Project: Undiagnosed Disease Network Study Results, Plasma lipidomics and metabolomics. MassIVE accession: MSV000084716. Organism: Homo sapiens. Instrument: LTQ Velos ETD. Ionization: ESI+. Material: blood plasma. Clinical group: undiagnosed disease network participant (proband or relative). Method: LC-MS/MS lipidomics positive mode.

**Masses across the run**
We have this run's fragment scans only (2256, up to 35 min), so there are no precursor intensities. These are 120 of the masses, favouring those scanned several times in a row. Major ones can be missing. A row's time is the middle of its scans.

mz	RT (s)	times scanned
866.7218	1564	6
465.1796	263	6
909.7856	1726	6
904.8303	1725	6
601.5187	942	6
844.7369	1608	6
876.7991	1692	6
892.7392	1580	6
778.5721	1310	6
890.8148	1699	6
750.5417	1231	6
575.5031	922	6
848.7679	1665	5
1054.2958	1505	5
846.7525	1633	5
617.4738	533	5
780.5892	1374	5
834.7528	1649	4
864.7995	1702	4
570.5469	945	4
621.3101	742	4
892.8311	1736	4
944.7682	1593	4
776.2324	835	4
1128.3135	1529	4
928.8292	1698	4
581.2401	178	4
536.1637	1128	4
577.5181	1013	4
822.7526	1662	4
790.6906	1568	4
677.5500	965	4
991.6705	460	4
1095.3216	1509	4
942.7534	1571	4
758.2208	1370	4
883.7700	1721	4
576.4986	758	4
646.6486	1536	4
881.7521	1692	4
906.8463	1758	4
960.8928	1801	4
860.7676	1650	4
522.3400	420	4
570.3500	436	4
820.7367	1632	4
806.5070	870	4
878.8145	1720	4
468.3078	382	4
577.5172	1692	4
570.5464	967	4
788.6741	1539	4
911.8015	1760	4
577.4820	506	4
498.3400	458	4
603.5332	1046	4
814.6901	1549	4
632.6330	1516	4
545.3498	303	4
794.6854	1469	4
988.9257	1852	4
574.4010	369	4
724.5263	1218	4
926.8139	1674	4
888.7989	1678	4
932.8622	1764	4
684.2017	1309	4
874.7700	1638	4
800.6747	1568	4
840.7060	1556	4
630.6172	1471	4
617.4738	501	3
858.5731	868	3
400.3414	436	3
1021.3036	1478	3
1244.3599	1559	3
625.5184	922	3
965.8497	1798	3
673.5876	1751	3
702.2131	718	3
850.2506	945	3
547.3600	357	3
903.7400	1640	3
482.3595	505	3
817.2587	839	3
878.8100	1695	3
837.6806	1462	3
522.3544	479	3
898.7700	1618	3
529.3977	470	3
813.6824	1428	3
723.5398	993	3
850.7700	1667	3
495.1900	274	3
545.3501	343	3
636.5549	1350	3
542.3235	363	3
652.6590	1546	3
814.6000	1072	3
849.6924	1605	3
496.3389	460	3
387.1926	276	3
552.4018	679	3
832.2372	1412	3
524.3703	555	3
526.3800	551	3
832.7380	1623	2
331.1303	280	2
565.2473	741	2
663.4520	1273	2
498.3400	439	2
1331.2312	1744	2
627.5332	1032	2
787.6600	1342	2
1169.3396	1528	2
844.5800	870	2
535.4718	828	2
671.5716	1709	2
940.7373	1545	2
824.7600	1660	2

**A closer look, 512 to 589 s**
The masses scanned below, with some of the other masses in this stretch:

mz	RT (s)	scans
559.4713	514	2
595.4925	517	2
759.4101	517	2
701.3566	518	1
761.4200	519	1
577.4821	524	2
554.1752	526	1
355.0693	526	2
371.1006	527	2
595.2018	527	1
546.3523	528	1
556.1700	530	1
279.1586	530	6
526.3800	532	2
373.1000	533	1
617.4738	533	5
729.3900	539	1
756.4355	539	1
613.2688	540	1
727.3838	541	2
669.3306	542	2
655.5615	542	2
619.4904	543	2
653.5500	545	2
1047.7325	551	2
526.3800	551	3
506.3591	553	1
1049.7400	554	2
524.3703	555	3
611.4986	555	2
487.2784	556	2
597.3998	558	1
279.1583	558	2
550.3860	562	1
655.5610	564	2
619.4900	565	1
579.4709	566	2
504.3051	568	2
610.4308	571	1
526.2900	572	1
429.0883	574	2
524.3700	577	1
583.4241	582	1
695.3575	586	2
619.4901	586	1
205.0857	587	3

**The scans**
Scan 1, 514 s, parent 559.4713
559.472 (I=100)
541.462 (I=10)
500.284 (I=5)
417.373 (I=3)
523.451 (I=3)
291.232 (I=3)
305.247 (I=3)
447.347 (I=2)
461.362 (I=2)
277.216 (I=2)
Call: Composition C36H63O4+; not identified further.
Assigned peaks:
- m/z 277.216 C18H29O2+
- m/z 291.232 C19H31O2+
- m/z 305.247 C20H33O2+
- m/z 417.373 C28H49O2+
- m/z 447.347 C28H47O4+
- m/z 461.362 C29H49O4+
- m/z 523.451 C36H59O2+
- m/z 541.462 C36H61O3+
- m/z 559.472 precursor

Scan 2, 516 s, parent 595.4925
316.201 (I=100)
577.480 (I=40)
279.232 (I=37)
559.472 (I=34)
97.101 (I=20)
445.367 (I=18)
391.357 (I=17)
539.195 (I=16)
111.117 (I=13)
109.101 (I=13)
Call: Best ion formula, uncertain: C36H67O6+. This ion alone may not settle the call.

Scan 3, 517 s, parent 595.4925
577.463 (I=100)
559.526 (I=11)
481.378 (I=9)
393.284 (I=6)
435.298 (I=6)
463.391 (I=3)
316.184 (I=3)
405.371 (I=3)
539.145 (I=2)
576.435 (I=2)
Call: Best ion formula, uncertain: C36H67O6+. A better scan would help confirm this. Much of the strong signal is not assigned to this ion.

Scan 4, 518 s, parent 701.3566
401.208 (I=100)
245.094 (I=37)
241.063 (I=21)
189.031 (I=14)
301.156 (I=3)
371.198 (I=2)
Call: Best ion formula, uncertain: C35H59O10P2+.
Assigned peaks:
- m/z 189.031 C7H10O4P+
- m/z 241.063 C11H14O4P+
- m/z 245.094 C11H18O4P+
- m/z 401.208 C20H34O6P+

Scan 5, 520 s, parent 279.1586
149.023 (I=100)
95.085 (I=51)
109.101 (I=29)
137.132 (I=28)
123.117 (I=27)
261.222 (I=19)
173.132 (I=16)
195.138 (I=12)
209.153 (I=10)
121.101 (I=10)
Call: Ion C16H23O4+, likely [M+H]+ of C16H22O4; structure open. Class: Benzene and substituted derivatives.
Assigned peaks:
- m/z 95.085 C7H11+
- m/z 109.101 C8H13+
- m/z 121.101 C9H13+
- m/z 123.117 C9H15+
- m/z 137.132 C10H17+
- m/z 149.023 C8H5O3+
- m/z 173.132 C13H17+
- m/z 195.138 C12H19O2+
- m/z 209.153 C13H21O2+

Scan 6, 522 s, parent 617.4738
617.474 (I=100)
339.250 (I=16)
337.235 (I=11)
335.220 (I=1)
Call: Best ion formula, uncertain: C36H66NaO6+.
Assigned peaks:
- m/z 335.220 C18H32NaO4+
- m/z 337.235 C18H34NaO4+
- m/z 339.250 C18H36NaO4+
- m/z 617.474 precursor

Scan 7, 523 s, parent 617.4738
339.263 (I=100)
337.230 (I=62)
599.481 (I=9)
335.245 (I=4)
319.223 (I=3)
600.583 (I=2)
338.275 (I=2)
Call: Best ion formula, uncertain: C36H66NaO6+. A better scan would help confirm this.

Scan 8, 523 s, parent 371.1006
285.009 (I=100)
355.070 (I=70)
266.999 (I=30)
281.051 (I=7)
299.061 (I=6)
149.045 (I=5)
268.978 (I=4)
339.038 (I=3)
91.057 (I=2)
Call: Reads as siloxane background ion. A better scan would help confirm this.

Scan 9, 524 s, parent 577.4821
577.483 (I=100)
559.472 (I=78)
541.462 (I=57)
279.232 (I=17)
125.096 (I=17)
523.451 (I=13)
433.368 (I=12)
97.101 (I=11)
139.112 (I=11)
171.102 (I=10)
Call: Composition C36H65O5+; not identified further.
Assigned peaks:
- m/z 97.101 C7H13+
- m/z 125.096 C8H13O+
- m/z 139.112 C9H15O+
- m/z 171.102 C9H15O3+
- m/z 279.232 C18H31O2+
- m/z 433.368 C28H49O3+
- m/z 523.451 C36H59O2+
- m/z 541.462 C36H61O3+
- m/z 559.472 C36H63O4+
- m/z 577.483 precursor

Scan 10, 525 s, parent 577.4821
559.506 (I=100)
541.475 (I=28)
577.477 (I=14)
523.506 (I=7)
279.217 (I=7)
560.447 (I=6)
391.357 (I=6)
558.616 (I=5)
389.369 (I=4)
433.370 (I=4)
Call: Composition C36H65O5+; not identified further. A better scan would help confirm this. Much of the strong signal is not assigned to this ion.

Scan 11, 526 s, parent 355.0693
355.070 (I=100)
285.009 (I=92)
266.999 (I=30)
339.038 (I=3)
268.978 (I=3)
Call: Reads as siloxane background ion.

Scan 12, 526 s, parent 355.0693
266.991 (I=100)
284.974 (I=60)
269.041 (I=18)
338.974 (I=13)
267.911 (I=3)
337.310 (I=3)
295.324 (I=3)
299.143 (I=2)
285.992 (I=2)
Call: Reads as siloxane background ion. A better scan would help confirm this.

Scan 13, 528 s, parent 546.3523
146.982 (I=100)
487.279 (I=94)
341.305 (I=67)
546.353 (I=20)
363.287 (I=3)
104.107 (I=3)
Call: Likely the lipid LPC 18:0 (C26H54NO7P, [M+Na]+).
Assigned peaks:
- m/z 146.982 C2H5NaO4P+
- m/z 341.305 C21H41O3+
- m/z 487.279 C23H45NaO7P+
- m/z 546.353 precursor

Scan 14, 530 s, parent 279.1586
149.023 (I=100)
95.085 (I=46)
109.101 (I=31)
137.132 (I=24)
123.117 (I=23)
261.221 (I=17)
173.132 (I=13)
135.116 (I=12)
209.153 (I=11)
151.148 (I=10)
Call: Ion C16H23O4+, likely [M+H]+ of C16H22O4; structure open. Class: Benzene and substituted derivatives.
Assigned peaks:
- m/z 95.085 C7H11+
- m/z 109.101 C8H13+
- m/z 123.117 C9H15+
- m/z 135.116 C10H15+
- m/z 137.132 C10H17+
- m/z 149.023 C8H5O3+
- m/z 151.148 C11H19+
- m/z 173.132 C13H17+
- m/z 209.153 C13H21O2+

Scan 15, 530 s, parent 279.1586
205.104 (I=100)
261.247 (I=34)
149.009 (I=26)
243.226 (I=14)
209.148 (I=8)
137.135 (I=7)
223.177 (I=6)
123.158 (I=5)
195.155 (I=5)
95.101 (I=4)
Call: Composition C16H23O4+; not identified further. A better scan would help confirm this. Much of the strong signal is not assigned to this ion.

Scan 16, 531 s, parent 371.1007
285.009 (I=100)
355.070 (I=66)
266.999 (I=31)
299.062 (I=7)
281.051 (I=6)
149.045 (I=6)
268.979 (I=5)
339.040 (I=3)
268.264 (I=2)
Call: Reads as siloxane background ion. A better scan would help confirm this.

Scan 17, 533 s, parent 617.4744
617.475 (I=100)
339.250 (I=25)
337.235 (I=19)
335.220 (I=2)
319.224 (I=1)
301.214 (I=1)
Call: Best ion formula, uncertain: C36H66NaO6+.
Assigned peaks:
- m/z 319.224 C18H32NaO3+
- m/z 335.220 C18H32NaO4+
- m/z 337.235 C18H34NaO4+
- m/z 339.250 C18H36NaO4+
- m/z 617.475 precursor

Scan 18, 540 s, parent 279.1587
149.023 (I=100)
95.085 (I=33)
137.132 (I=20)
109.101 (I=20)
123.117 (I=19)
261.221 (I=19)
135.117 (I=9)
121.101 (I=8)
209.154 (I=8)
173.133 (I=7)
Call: Ion C16H23O4+, likely [M+H]+ of C16H22O4; structure open. Class: Benzene and substituted derivatives.
Assigned peaks:
- m/z 95.085 C7H11+
- m/z 109.101 C8H13+
- m/z 121.101 C9H13+
- m/z 123.117 C9H15+
- m/z 135.117 C10H15+
- m/z 137.132 C10H17+
- m/z 149.023 C8H5O3+
- m/z 173.133 C13H17+
- m/z 209.154 C13H21O2+

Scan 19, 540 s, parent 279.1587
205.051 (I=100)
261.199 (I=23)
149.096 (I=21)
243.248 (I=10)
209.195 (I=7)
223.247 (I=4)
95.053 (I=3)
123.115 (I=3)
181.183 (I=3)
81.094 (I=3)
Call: Composition C16H23O4+; not identified further. A better scan would help confirm this. Much of the strong signal is not assigned to this ion.

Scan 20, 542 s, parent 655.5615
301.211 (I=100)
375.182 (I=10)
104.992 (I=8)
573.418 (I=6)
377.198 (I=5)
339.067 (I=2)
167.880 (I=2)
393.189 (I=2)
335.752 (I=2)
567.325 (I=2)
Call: Best ion formula, uncertain: C38H75N2O6+. A better scan would help confirm this.
Assigned peaks:
- m/z 301.211 C15H29N2O4+

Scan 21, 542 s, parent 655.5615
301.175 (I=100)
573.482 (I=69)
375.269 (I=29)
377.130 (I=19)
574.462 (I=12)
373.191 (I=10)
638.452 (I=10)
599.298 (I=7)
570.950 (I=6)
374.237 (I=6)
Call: Best ion formula, uncertain: C38H75N2O6+. A better scan would help confirm this.
Assigned peaks:
- m/z 301.175 C14H25N2O5+
- m/z 573.482 C32H65N2O6+

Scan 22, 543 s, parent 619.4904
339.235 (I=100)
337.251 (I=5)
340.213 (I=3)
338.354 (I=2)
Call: Best ion formula, uncertain: C36H68NaO6+. A better scan would help confirm this.

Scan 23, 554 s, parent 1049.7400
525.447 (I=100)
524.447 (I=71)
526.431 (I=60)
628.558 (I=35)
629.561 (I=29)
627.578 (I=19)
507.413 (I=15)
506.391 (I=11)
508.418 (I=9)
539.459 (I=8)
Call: Composition C52H109N2O14P2+; not identified further. The selected precursor is its M+2 isotope peak.

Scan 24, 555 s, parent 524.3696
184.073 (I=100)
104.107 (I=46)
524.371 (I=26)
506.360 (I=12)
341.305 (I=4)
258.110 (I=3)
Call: LPC 18:0, C26H54NO7P, [M+H]+; lysophosphatidylcholine by its class-specific fragments.
Assigned peaks:
- m/z 104.107 C5H14NO+
- m/z 184.073 C5H15NO4P+
- m/z 506.360 C26H53NO6P+
- m/z 524.371 precursor

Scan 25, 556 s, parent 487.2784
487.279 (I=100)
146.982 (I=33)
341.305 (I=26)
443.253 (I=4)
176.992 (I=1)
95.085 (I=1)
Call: Ion C23H45NaO7P+, likely [M+Na]+ of C23H45O7P; structure open. Class: Glycerophospholipids.
Chance of each structure for C23H45O7P [M+Na]+:
- CCCCCCCCCCCCCCCCCC(=O)OCC(O)COP1(=O)OCCO1 (in silico) 19%
- something else 81%
Assigned peaks:
- m/z 146.982 C2H5NaO4P+
- m/z 341.305 C21H41O3+
- m/z 443.253 C21H41NaO6P+
- m/z 487.279 precursor

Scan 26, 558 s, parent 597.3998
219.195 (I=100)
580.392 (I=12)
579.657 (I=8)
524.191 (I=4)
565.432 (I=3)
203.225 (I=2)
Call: Tentative formulas, best first: C33H57O9+ 0.09.

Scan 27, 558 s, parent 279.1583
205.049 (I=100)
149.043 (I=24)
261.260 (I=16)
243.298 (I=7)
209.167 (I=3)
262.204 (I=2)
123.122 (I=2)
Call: Composition C16H23O4+; not identified further. A better scan would help confirm this. Much of the strong signal is not assigned to this ion.

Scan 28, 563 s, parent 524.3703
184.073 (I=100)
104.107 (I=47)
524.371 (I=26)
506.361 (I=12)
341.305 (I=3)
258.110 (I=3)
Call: Lipid: LPC 18:0 (C26H54NO7P, [M+H]+).
Assigned peaks:
- m/z 104.107 C5H14NO+
- m/z 184.073 C5H15NO4P+
- m/z 506.361 C26H53NO6P+
- m/z 524.371 precursor

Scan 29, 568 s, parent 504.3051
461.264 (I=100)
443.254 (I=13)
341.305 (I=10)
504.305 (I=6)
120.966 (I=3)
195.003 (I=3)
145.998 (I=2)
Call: LPE 18:0, C23H48NO7P, [M+Na]+ (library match). Compound class: lysophosphatidylethanolamine.
Assigned peaks:
- m/z 145.998 C2H6NNaO3P+
- m/z 195.003 C3H9NaO6P+
- m/z 341.305 C21H41O3+
- m/z 443.254 C21H41NaO6P+
- m/z 461.264 C21H43NaO7P+
- m/z 504.305 precursor

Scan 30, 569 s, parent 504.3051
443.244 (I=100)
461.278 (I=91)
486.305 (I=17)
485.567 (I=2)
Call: Composition C23H48NNaO7P+; not identified further. A better scan would help confirm this. Much of the strong signal is not assigned to this ion.

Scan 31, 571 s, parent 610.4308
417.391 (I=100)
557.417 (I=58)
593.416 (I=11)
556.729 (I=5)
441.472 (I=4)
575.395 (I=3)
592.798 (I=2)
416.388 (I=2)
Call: Composition C34H60NO8+; not identified further. A better scan would help confirm this.

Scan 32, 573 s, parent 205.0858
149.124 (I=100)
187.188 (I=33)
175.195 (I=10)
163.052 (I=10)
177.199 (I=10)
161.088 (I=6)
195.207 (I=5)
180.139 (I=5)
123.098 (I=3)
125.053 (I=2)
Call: Composition C12H13O3+; not identified further. A better scan would help confirm this. Much of the strong signal is not assigned to this ion.

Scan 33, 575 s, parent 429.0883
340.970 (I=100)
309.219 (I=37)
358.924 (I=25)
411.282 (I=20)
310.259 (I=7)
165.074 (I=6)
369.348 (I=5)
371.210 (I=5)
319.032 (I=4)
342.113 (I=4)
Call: Reads as siloxane background ion. A better scan would help confirm this.

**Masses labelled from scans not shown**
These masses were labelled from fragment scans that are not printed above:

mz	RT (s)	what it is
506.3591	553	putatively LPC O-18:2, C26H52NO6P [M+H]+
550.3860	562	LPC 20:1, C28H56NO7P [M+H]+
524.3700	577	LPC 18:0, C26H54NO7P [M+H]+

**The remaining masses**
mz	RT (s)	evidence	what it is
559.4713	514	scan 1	C36H63O4+
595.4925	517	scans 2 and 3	tentatively C36H67O6+
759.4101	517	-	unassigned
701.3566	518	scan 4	tentatively C35H59O10P2+
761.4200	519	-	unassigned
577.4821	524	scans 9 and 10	C36H65O5+
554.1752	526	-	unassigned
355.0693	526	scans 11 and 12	probably a siloxane background ion
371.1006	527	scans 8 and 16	probably a siloxane background ion
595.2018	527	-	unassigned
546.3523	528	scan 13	likely LPC 18:0, C26H54NO7P [M+Na]+
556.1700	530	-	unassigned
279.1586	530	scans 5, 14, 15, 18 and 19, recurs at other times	probably C16H22O4 [M+H]+ (perhaps background, or a peak's tail)
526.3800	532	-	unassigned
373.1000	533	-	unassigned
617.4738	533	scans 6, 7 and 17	tentatively C36H66NaO6+
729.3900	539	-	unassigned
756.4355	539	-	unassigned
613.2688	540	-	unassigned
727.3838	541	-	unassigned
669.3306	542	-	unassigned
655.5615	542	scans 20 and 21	tentatively C38H75N2O6+
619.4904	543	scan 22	tentatively C36H68NaO6+
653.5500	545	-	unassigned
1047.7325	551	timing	probably [2M+H]+ of the molecule that gives 524.3703 (LPC 18:0)
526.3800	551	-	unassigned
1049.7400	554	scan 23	perhaps an isotope peak of C52H109N2O14P2+
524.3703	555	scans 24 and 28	LPC 18:0, C26H54NO7P [M+H]+
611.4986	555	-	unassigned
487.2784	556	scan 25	probably C23H45O7P [M+Na]+
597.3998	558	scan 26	unassigned
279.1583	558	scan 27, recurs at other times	probably C16H23O4+ (the spectrum may be mixed) (perhaps background, or a peak's tail)
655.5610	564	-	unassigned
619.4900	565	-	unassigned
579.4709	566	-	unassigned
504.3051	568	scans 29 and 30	putatively LPE 18:0, C23H48NO7P [M+Na]+
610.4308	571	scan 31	probably C34H60NO8+
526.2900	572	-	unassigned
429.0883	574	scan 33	probably a siloxane background ion
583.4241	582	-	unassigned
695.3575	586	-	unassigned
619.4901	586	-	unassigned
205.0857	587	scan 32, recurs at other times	probably C12H13O3+ (the spectrum may be mixed) (perhaps background, or a peak's tail)

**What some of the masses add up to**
- At 555 s, 2 masses probably come from one molecule, LPC 18:0 (C26H54NO7P): 524.3703 [M+H]+ and 1047.7325 [2M+H]+.